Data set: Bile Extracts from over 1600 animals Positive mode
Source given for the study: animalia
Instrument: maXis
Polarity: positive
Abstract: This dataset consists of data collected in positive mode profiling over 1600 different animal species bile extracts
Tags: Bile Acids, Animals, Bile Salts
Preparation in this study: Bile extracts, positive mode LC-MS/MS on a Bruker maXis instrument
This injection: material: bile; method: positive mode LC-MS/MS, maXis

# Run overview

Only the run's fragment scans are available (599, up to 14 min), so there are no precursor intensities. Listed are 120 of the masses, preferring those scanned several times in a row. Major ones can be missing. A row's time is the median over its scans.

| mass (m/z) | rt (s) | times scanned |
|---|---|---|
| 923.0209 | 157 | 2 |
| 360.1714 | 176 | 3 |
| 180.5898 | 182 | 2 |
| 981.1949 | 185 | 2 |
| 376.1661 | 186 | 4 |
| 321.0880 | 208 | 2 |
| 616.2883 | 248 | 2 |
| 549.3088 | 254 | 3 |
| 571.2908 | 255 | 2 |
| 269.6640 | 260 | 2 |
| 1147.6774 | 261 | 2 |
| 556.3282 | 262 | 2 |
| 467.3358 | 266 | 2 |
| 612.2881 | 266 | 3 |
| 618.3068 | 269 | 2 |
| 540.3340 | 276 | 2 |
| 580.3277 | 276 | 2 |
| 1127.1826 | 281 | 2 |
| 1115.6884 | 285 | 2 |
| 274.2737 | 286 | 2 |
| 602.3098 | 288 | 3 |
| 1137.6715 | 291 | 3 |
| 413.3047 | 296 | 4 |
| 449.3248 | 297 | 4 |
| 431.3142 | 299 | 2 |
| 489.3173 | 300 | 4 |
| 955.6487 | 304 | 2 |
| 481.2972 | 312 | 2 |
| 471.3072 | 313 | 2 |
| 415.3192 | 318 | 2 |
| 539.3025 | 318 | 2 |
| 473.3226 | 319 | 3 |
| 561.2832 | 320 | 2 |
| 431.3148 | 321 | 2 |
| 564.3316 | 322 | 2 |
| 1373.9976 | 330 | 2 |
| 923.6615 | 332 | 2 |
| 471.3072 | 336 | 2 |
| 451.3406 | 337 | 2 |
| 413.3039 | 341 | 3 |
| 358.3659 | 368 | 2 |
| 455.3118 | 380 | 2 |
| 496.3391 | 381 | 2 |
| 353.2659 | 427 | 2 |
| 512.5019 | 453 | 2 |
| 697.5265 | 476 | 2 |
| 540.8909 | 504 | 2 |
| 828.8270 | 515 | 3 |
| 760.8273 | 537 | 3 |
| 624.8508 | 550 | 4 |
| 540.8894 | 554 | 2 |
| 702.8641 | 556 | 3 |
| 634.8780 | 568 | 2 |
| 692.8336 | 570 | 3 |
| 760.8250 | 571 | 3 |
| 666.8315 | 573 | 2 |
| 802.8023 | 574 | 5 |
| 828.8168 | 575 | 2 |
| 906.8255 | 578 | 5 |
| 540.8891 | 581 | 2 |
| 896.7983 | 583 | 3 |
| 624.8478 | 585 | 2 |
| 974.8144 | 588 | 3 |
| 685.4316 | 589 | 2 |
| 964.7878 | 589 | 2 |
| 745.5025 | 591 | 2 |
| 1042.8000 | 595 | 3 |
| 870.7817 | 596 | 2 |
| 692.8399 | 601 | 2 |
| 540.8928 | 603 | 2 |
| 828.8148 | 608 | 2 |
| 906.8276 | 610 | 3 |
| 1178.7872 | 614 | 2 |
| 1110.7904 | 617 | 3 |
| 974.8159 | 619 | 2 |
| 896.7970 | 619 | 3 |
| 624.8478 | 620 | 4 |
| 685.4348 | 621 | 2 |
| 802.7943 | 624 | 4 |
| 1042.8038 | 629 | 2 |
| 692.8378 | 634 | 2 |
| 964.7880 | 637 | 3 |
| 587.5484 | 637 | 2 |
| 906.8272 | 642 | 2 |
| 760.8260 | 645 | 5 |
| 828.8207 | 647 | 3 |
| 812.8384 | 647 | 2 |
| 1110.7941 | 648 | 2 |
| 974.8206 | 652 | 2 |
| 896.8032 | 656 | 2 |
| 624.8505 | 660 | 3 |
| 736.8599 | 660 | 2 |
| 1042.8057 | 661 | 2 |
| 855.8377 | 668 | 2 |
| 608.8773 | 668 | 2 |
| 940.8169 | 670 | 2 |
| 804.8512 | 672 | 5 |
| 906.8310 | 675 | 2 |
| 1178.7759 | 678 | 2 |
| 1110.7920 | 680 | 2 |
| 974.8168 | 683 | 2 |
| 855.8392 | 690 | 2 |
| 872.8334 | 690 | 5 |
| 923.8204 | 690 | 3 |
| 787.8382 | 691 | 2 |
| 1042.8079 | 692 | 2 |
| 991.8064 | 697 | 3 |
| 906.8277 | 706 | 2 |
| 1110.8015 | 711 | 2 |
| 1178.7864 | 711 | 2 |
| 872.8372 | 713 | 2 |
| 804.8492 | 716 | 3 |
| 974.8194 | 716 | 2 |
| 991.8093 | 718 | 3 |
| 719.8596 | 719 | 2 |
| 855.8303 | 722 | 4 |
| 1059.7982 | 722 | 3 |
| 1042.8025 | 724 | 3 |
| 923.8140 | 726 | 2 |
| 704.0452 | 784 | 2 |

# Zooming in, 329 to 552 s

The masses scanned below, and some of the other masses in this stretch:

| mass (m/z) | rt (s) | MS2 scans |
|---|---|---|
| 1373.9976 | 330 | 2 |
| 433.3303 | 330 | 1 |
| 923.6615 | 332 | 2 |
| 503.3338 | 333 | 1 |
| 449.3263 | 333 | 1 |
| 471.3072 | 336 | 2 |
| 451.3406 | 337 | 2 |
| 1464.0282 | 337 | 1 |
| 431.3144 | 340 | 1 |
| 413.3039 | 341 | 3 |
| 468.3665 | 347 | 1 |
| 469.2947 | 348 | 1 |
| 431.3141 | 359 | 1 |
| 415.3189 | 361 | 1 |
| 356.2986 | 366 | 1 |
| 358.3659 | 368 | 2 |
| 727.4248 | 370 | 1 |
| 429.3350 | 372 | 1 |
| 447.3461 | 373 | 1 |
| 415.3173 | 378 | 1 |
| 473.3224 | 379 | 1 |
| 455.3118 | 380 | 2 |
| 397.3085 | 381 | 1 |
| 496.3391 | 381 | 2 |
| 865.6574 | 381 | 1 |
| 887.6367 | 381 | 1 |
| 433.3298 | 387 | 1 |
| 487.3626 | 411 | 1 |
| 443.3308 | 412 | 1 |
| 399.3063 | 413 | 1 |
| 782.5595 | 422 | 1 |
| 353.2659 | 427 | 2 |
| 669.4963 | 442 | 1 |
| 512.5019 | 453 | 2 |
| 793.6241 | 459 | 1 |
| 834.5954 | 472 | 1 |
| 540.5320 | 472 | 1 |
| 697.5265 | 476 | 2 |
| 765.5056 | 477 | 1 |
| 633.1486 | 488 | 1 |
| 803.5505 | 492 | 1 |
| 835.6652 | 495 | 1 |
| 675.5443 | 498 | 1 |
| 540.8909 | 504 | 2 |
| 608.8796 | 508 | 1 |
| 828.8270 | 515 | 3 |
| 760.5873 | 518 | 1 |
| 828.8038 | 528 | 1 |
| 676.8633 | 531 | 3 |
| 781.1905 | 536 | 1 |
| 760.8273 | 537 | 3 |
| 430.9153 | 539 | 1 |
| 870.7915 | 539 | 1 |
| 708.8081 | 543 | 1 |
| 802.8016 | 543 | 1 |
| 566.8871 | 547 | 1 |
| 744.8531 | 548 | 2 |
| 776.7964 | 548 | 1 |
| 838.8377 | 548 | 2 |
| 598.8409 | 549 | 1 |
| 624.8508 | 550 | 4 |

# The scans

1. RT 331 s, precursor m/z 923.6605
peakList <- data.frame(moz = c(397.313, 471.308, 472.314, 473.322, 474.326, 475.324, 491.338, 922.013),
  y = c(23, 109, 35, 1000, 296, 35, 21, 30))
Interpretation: Ion formula C54H92NaO10+; adduct and structure open.

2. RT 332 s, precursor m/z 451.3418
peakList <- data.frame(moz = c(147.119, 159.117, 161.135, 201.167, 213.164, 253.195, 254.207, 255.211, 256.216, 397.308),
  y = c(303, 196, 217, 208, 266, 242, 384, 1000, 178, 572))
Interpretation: Ion formula C27H47O5+; adduct and structure open. A better scan would help confirm this.

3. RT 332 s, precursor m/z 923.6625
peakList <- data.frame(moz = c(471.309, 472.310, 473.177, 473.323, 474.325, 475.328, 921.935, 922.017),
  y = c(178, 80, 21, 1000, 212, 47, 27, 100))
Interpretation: Ion formula C54H92NaO10+; adduct and structure open. Likely class: Steroids and steroid derivatives.

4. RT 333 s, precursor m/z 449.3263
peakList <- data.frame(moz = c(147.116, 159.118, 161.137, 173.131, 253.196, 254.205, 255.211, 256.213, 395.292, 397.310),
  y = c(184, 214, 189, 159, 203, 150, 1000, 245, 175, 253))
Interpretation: Ion formula C27H45O5+; adduct and structure open. A better scan would help confirm this.
Peak assignments:
  395.292: C27H39O2+
  255.211: C19H27+
  173.131: C13H17+
  147.116: C11H15+

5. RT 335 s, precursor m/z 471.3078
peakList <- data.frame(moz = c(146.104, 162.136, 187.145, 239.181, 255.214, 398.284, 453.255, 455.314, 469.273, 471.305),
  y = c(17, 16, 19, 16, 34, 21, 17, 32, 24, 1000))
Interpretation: Ion formula C27H44NaO5+; adduct and structure open. A better scan would help confirm this.

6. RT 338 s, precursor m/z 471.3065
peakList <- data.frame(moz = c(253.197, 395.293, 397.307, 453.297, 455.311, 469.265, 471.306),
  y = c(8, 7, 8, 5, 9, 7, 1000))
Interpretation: Ion formula probably C27H44NaO5+. A better scan would help confirm this.

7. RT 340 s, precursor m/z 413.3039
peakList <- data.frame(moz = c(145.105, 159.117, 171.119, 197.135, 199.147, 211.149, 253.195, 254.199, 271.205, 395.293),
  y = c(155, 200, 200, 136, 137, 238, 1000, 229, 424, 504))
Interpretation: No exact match. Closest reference: Varanic acid, CC(CCC(O)C(C)C(=O)O)C1CCC2C3C(O)CC4CC(O)CCC4(C)C3CC(O)C12C ([M+H-2H2O]+ 431.3156), shifted by -18.0106 (-H2O). (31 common, 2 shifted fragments) Ion formula C27H41O3+. The scaffold is a hypothesis.
Peak assignments:
  395.293: C27H39O2+
  253.195: C19H25+
  211.149: C16H19+
  199.147: C15H19+
  159.117: C12H15+

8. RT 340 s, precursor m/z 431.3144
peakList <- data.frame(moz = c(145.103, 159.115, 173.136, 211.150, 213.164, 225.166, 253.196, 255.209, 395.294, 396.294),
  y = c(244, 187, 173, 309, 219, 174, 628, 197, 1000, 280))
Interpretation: Likely formula C27H46O6 ([M+H-2H2O]+, ion C27H43O4+). Likely class: Steroids and steroid derivatives.
Peak assignments:
  395.294: C27H39O2+
  255.209: C19H27+
  253.196: C19H25+
  213.164: C16H21+
  159.115: C12H15+

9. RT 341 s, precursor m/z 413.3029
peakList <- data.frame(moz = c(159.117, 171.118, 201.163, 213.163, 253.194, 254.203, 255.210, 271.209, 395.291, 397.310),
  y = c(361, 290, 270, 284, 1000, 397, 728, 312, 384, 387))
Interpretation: Ion formula C27H41O3+; adduct and structure open. Likely class: Steroids and steroid derivatives.
Peak assignments:
  395.291: C27H39O2+
  255.210: C19H27+
  253.194: C19H25+
  213.163: C16H21+
  201.163: C15H21+
  171.118: C13H15+
  159.117: C12H15+

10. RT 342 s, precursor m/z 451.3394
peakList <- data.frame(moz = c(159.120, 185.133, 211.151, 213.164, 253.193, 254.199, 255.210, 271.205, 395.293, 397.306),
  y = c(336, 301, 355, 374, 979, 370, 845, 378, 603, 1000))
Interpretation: Ion formula C27H47O5+; adduct and structure open. Much of the strong signal is not assigned to this ion.

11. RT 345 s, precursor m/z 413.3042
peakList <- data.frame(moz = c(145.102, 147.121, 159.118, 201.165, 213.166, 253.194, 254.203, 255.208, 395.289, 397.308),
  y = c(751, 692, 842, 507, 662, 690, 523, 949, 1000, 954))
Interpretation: Likely formula C27H44O5 ([M+H-2H2O]+, ion C27H41O3+). Likely class: Steroids and steroid derivatives.
Peak assignments:
  255.208: C19H27+
  253.194: C19H25+
  201.165: C15H21+
  159.118: C12H15+
  145.102: C11H13+

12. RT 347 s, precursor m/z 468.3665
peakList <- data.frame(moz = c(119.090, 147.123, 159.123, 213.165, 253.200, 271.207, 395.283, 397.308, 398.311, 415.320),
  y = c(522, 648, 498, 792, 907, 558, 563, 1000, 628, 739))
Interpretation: Ion formula probably C27H50NO5+.

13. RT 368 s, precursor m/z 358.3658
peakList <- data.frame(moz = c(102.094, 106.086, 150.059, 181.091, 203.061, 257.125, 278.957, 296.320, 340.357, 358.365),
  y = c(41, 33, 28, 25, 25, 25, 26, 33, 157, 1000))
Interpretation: Ion formula C22H48NO2+; adduct and structure open. A better scan would help confirm this.
Peak assignments:
  358.365: C22H48NO2+ (precursor)
  340.357: C22H46NO+
  106.086: C4H12NO2+
Candidates for C22H44O2 [M+NH4]+, with the chance of each:
  behenic-acid, CCCCCCCCCCCCCCCCCCCCCC(=O)O: 0.12
  not listed: 0.88

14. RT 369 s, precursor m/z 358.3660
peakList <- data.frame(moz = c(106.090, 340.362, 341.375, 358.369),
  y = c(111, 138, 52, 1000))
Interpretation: Ion formula probably C22H48NO2+.

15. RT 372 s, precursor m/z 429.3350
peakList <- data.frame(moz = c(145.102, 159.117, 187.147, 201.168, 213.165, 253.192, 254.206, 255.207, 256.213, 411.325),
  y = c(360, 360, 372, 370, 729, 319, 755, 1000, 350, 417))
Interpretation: Ion formula probably C28H45O3+. A better scan would help confirm this. Much of the strong signal is not assigned to this ion.

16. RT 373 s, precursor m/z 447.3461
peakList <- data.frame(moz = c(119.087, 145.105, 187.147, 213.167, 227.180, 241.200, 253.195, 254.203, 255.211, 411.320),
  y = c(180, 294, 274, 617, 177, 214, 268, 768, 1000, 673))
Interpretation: Ion formula probably C28H47O4+. A better scan would help confirm this.

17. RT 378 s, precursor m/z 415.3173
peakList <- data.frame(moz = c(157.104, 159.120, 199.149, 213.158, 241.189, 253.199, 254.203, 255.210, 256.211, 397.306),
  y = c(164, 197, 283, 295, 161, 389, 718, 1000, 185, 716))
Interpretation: Ion formula C27H43O3+; adduct and structure open. Likely class: Steroids and steroid derivatives.
Peak assignments:
  397.306: C27H41O2+
  255.210: C19H27+
  199.149: C15H19+

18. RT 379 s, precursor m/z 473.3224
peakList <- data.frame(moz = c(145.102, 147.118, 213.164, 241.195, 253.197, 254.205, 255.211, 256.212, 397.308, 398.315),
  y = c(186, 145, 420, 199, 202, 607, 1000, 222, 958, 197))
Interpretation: Likely trihydroxycholestanoic acid, CC(CCCC(C)C1CCC2C3C(O)CC4CC(O)CCC4(C)C3CC(O)C12C)C(=O)O or a close isomer (C27H46O5, [M+Na]+). Likely class: Steroids and steroid derivatives.
Peak assignments:
  255.211: C19H27+
  213.164: C16H21+
  145.102: C11H13+
Candidates for C27H46O5 [M+Na]+, with the chance of each:
  trihydroxycholestanoic acid, CC(CCCC(C)C1CCC2C3C(O)CC4CC(O)CCC4(C)C3CC(O)C12C)C(=O)O: 0.24
  CC(CCCC(C)C1C(O)CC2C3C(O)CC4CC(O)CCC4(C)C3CCC21C)C(=O)O: 0.12
  not listed: 0.64

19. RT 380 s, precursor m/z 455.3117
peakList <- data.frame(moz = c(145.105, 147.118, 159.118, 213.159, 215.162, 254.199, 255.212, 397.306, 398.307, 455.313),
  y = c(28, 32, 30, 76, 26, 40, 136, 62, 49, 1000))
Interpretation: Ion formula C29H43O4+; adduct and structure open. A better scan would help confirm this.

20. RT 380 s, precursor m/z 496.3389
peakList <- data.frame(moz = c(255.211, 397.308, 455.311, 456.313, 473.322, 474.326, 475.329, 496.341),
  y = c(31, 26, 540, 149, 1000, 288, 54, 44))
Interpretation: Ion formula C24H51NO7P+; adduct and structure open. A better scan would help confirm this. Much of the strong signal is not assigned to this ion.

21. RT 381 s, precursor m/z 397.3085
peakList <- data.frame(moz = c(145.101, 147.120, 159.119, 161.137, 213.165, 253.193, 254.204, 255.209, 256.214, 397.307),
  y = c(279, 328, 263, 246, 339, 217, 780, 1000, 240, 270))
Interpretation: Ion formula C27H41O2+; adduct and structure open. Likely class: Steroids and steroid derivatives. A better scan would help confirm this.
Peak assignments:
  397.307: C27H41O2+ (precursor)
  255.209: C19H27+
  253.193: C19H25+
  213.165: C16H21+
  145.101: C11H13+

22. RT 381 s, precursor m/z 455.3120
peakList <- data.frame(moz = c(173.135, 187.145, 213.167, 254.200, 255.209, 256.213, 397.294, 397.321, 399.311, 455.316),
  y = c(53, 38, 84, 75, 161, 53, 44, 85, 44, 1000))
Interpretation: Ion formula C29H43O4+; adduct and structure open. A better scan would help confirm this.

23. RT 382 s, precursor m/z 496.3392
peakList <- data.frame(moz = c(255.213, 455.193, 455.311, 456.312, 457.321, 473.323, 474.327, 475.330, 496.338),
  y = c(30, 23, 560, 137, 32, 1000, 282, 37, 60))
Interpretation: Ion formula C24H51NO7P+; adduct and structure open. A better scan would help confirm this. Much of the strong signal is not assigned to this ion.

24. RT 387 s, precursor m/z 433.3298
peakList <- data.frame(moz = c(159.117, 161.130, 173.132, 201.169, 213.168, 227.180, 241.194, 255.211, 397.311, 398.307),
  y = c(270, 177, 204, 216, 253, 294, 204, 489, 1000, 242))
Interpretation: Likely trihydroxycholestanoic acid, CC(CCCC(C)C1CCC2C3C(O)CC4CC(O)CCC4(C)C3CC(O)C12C)C(=O)O or a close isomer (C27H46O5, [M+H-H2O]+). Likely class: Steroids and steroid derivatives.
Peak assignments:
  397.311: C27H41O2+
  255.211: C19H27+
  241.194: C18H25+
  227.180: C17H23+
  173.132: C13H17+
  159.117: C12H15+
Candidates, with the chance of each:
  trihydroxycholestanoic acid, CC(CCCC(C)C1CCC2C3C(O)CC4CC(O)CCC4(C)C3CC(O)C12C)C(=O)O as [M+H-H2O]+: 0.13
  3beta,7alpha-Dihydroxy-5-cholestenoate, CC(CCCC(C)C1CCC2C3C(O)C=C4CC(O)CCC4(C)C3CCC12C)C(=O)O as [M+H]+: 0.04
  3beta,4beta-dihydroxycholest-5-en-26-oate, CC(CCCC(C)C1CCC2C3CC=C4C(O)C(O)CCC4(C)C3CCC12C)C(=O)O as [M+H]+: 0.04
  not listed: 0.79

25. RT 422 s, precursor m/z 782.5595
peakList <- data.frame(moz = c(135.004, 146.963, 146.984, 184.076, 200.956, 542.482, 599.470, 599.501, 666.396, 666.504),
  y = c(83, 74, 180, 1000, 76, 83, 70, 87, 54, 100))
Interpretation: Ion formula probably C42H82NNaO8P+. Likely class: Glycerophospholipids. A better scan would help confirm this.
Peak assignments:
  200.956: C4H3NaO6P+
  184.076: C12H10NO+
  146.984: C4H4O4P+
  135.004: C5H4NaO3+

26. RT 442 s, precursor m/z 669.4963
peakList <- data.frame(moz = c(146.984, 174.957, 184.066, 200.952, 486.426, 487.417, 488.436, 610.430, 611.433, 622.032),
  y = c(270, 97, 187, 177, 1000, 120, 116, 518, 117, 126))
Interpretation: Likely formula C35H71N2O6P ([M+Na]+, ion C35H71N2NaO6P+). Likely class: Sphingolipids. A better scan would help confirm this.
Peak assignments:
  146.984: C4H4O4P+

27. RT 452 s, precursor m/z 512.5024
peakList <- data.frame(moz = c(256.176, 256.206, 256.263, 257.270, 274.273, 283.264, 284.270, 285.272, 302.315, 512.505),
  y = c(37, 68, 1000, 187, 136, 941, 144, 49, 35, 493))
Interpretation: Ion formula C32H66NO3+; adduct and structure open.
Peak assignments:
  512.505: C32H66NO3+ (precursor)
  283.264: C18H35O2+
  274.273: C16H36NO2+
  256.263: C16H34NO+

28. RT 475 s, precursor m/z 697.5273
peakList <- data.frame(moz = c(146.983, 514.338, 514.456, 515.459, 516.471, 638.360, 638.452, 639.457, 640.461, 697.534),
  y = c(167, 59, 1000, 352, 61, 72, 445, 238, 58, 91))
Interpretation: Likely formula C37H75N2O6P ([M+Na]+, ion C37H75N2NaO6P+). Likely class: Sphingolipids.
Peak assignments:
  638.452: C34H66NNaO6P+

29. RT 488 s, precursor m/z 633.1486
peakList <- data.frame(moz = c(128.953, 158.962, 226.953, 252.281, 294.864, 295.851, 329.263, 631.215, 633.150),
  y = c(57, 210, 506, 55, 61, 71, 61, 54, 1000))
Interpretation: Likely siloxane background ion. A better scan would help confirm this.

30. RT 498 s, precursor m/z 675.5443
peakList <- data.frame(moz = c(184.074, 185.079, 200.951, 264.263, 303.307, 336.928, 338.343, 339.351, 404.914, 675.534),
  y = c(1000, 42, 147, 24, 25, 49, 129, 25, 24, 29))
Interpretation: [M+H]+ of SM 32:1;O2, C37H75N2O6P (rule-based lipid annotation). Sum composition; the individual chains are not resolved.
Peak assignments:
  338.343: C22H44NO+

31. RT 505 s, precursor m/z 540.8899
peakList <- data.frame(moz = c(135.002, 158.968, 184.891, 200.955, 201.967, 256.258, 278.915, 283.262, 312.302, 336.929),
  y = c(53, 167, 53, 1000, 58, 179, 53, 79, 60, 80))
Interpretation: Likely inorganic or metal-containing ion.

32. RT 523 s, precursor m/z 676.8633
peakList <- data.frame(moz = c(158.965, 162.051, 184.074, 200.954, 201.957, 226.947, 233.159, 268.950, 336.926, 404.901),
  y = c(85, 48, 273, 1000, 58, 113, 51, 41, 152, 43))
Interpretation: Likely inorganic or metal-containing ion.

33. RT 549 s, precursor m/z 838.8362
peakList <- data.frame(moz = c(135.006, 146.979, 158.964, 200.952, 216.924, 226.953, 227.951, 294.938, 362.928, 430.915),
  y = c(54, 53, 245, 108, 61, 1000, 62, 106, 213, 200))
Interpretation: Likely salt cluster ion.

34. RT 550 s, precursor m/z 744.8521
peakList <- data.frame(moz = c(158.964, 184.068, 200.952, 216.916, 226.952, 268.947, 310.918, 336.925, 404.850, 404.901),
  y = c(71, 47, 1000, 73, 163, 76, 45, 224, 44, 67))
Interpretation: Likely salt cluster ion: C8H13O22PNa11+.

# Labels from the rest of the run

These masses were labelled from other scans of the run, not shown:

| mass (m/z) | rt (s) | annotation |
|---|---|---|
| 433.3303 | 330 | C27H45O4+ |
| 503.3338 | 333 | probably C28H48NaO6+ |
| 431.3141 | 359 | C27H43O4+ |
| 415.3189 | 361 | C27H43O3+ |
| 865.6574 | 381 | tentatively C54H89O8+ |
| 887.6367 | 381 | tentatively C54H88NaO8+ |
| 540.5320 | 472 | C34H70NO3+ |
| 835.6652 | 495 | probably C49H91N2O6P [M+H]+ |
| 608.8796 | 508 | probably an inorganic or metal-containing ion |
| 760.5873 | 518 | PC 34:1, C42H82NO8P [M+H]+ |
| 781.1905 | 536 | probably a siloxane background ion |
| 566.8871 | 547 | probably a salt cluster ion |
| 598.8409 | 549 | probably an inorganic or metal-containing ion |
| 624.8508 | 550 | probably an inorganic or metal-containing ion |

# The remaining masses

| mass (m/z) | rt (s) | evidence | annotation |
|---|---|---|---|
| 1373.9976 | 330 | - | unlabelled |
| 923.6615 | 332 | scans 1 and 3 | C54H92NaO10+ |
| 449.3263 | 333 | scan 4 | probably C27H45O5+ |
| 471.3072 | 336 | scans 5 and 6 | probably C27H44NaO5+ |
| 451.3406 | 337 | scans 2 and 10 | probably C27H47O5+ |
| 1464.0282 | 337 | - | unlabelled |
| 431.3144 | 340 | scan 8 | probably C27H46O6 [M+H-2H2O]+ |
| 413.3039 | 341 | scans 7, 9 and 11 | probably C27H44O5 [M+H-2H2O]+ |
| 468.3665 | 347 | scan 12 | tentatively C27H50NO5+ |
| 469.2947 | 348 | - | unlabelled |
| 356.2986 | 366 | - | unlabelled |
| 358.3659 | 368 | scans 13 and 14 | probably C22H48NO2+ |
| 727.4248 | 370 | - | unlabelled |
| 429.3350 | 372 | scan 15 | tentatively C28H45O3+ (the spectrum may be mixed) |
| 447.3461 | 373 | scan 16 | tentatively C28H47O4+ |
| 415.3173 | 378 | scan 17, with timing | probably [M+H-2H2O]+ of the molecule that gives 473.3224 (likely trihydroxycholestanoic acid or an isomer) |
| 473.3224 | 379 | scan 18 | likely trihydroxycholestanoic acid or an isomer, C27H46O5 [M+Na]+ |
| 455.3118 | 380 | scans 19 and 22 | probably C29H43O4+ |
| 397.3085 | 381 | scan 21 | probably C27H41O2+ |
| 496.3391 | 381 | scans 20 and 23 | probably C24H51NO7P+ (the spectrum may be mixed) |
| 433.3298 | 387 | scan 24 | likely trihydroxycholestanoic acid or an isomer, C27H46O5 [M+H-H2O]+ |
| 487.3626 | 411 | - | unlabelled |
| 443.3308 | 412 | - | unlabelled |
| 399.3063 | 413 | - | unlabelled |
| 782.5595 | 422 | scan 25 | tentatively C42H82NNaO8P+ |
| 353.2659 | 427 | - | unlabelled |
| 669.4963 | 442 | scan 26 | probably C35H71N2O6P [M+Na]+ |
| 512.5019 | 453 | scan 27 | C32H66NO3+ |
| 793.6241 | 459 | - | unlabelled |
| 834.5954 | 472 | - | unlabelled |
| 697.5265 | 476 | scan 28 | probably C37H75N2O6P [M+Na]+ |
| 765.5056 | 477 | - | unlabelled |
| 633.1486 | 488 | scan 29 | probably a siloxane background ion |
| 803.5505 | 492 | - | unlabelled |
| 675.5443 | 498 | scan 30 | SM 32:1;O2, C37H75N2O6P [M+H]+ |
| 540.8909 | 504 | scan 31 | probably an inorganic or metal-containing ion |
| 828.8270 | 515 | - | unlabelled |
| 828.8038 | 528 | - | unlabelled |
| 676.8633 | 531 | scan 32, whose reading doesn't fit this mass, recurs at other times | unlabelled (perhaps background, or a peak's tail) |
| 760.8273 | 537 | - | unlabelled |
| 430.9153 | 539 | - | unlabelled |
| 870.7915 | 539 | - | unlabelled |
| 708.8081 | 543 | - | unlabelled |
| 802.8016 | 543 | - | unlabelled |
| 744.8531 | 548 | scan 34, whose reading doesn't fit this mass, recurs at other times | unlabelled (perhaps background, or a peak's tail) |
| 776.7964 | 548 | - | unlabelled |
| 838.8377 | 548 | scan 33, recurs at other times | probably a salt cluster ion (perhaps background, or a peak's tail) |

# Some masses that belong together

- At 379 s, 2 masses probably come from one molecule, likely trihydroxycholestanoic acid or an isomer (C27H46O5): 473.3224 [M+Na]+ and 415.3173 [M+H-2H2O]+.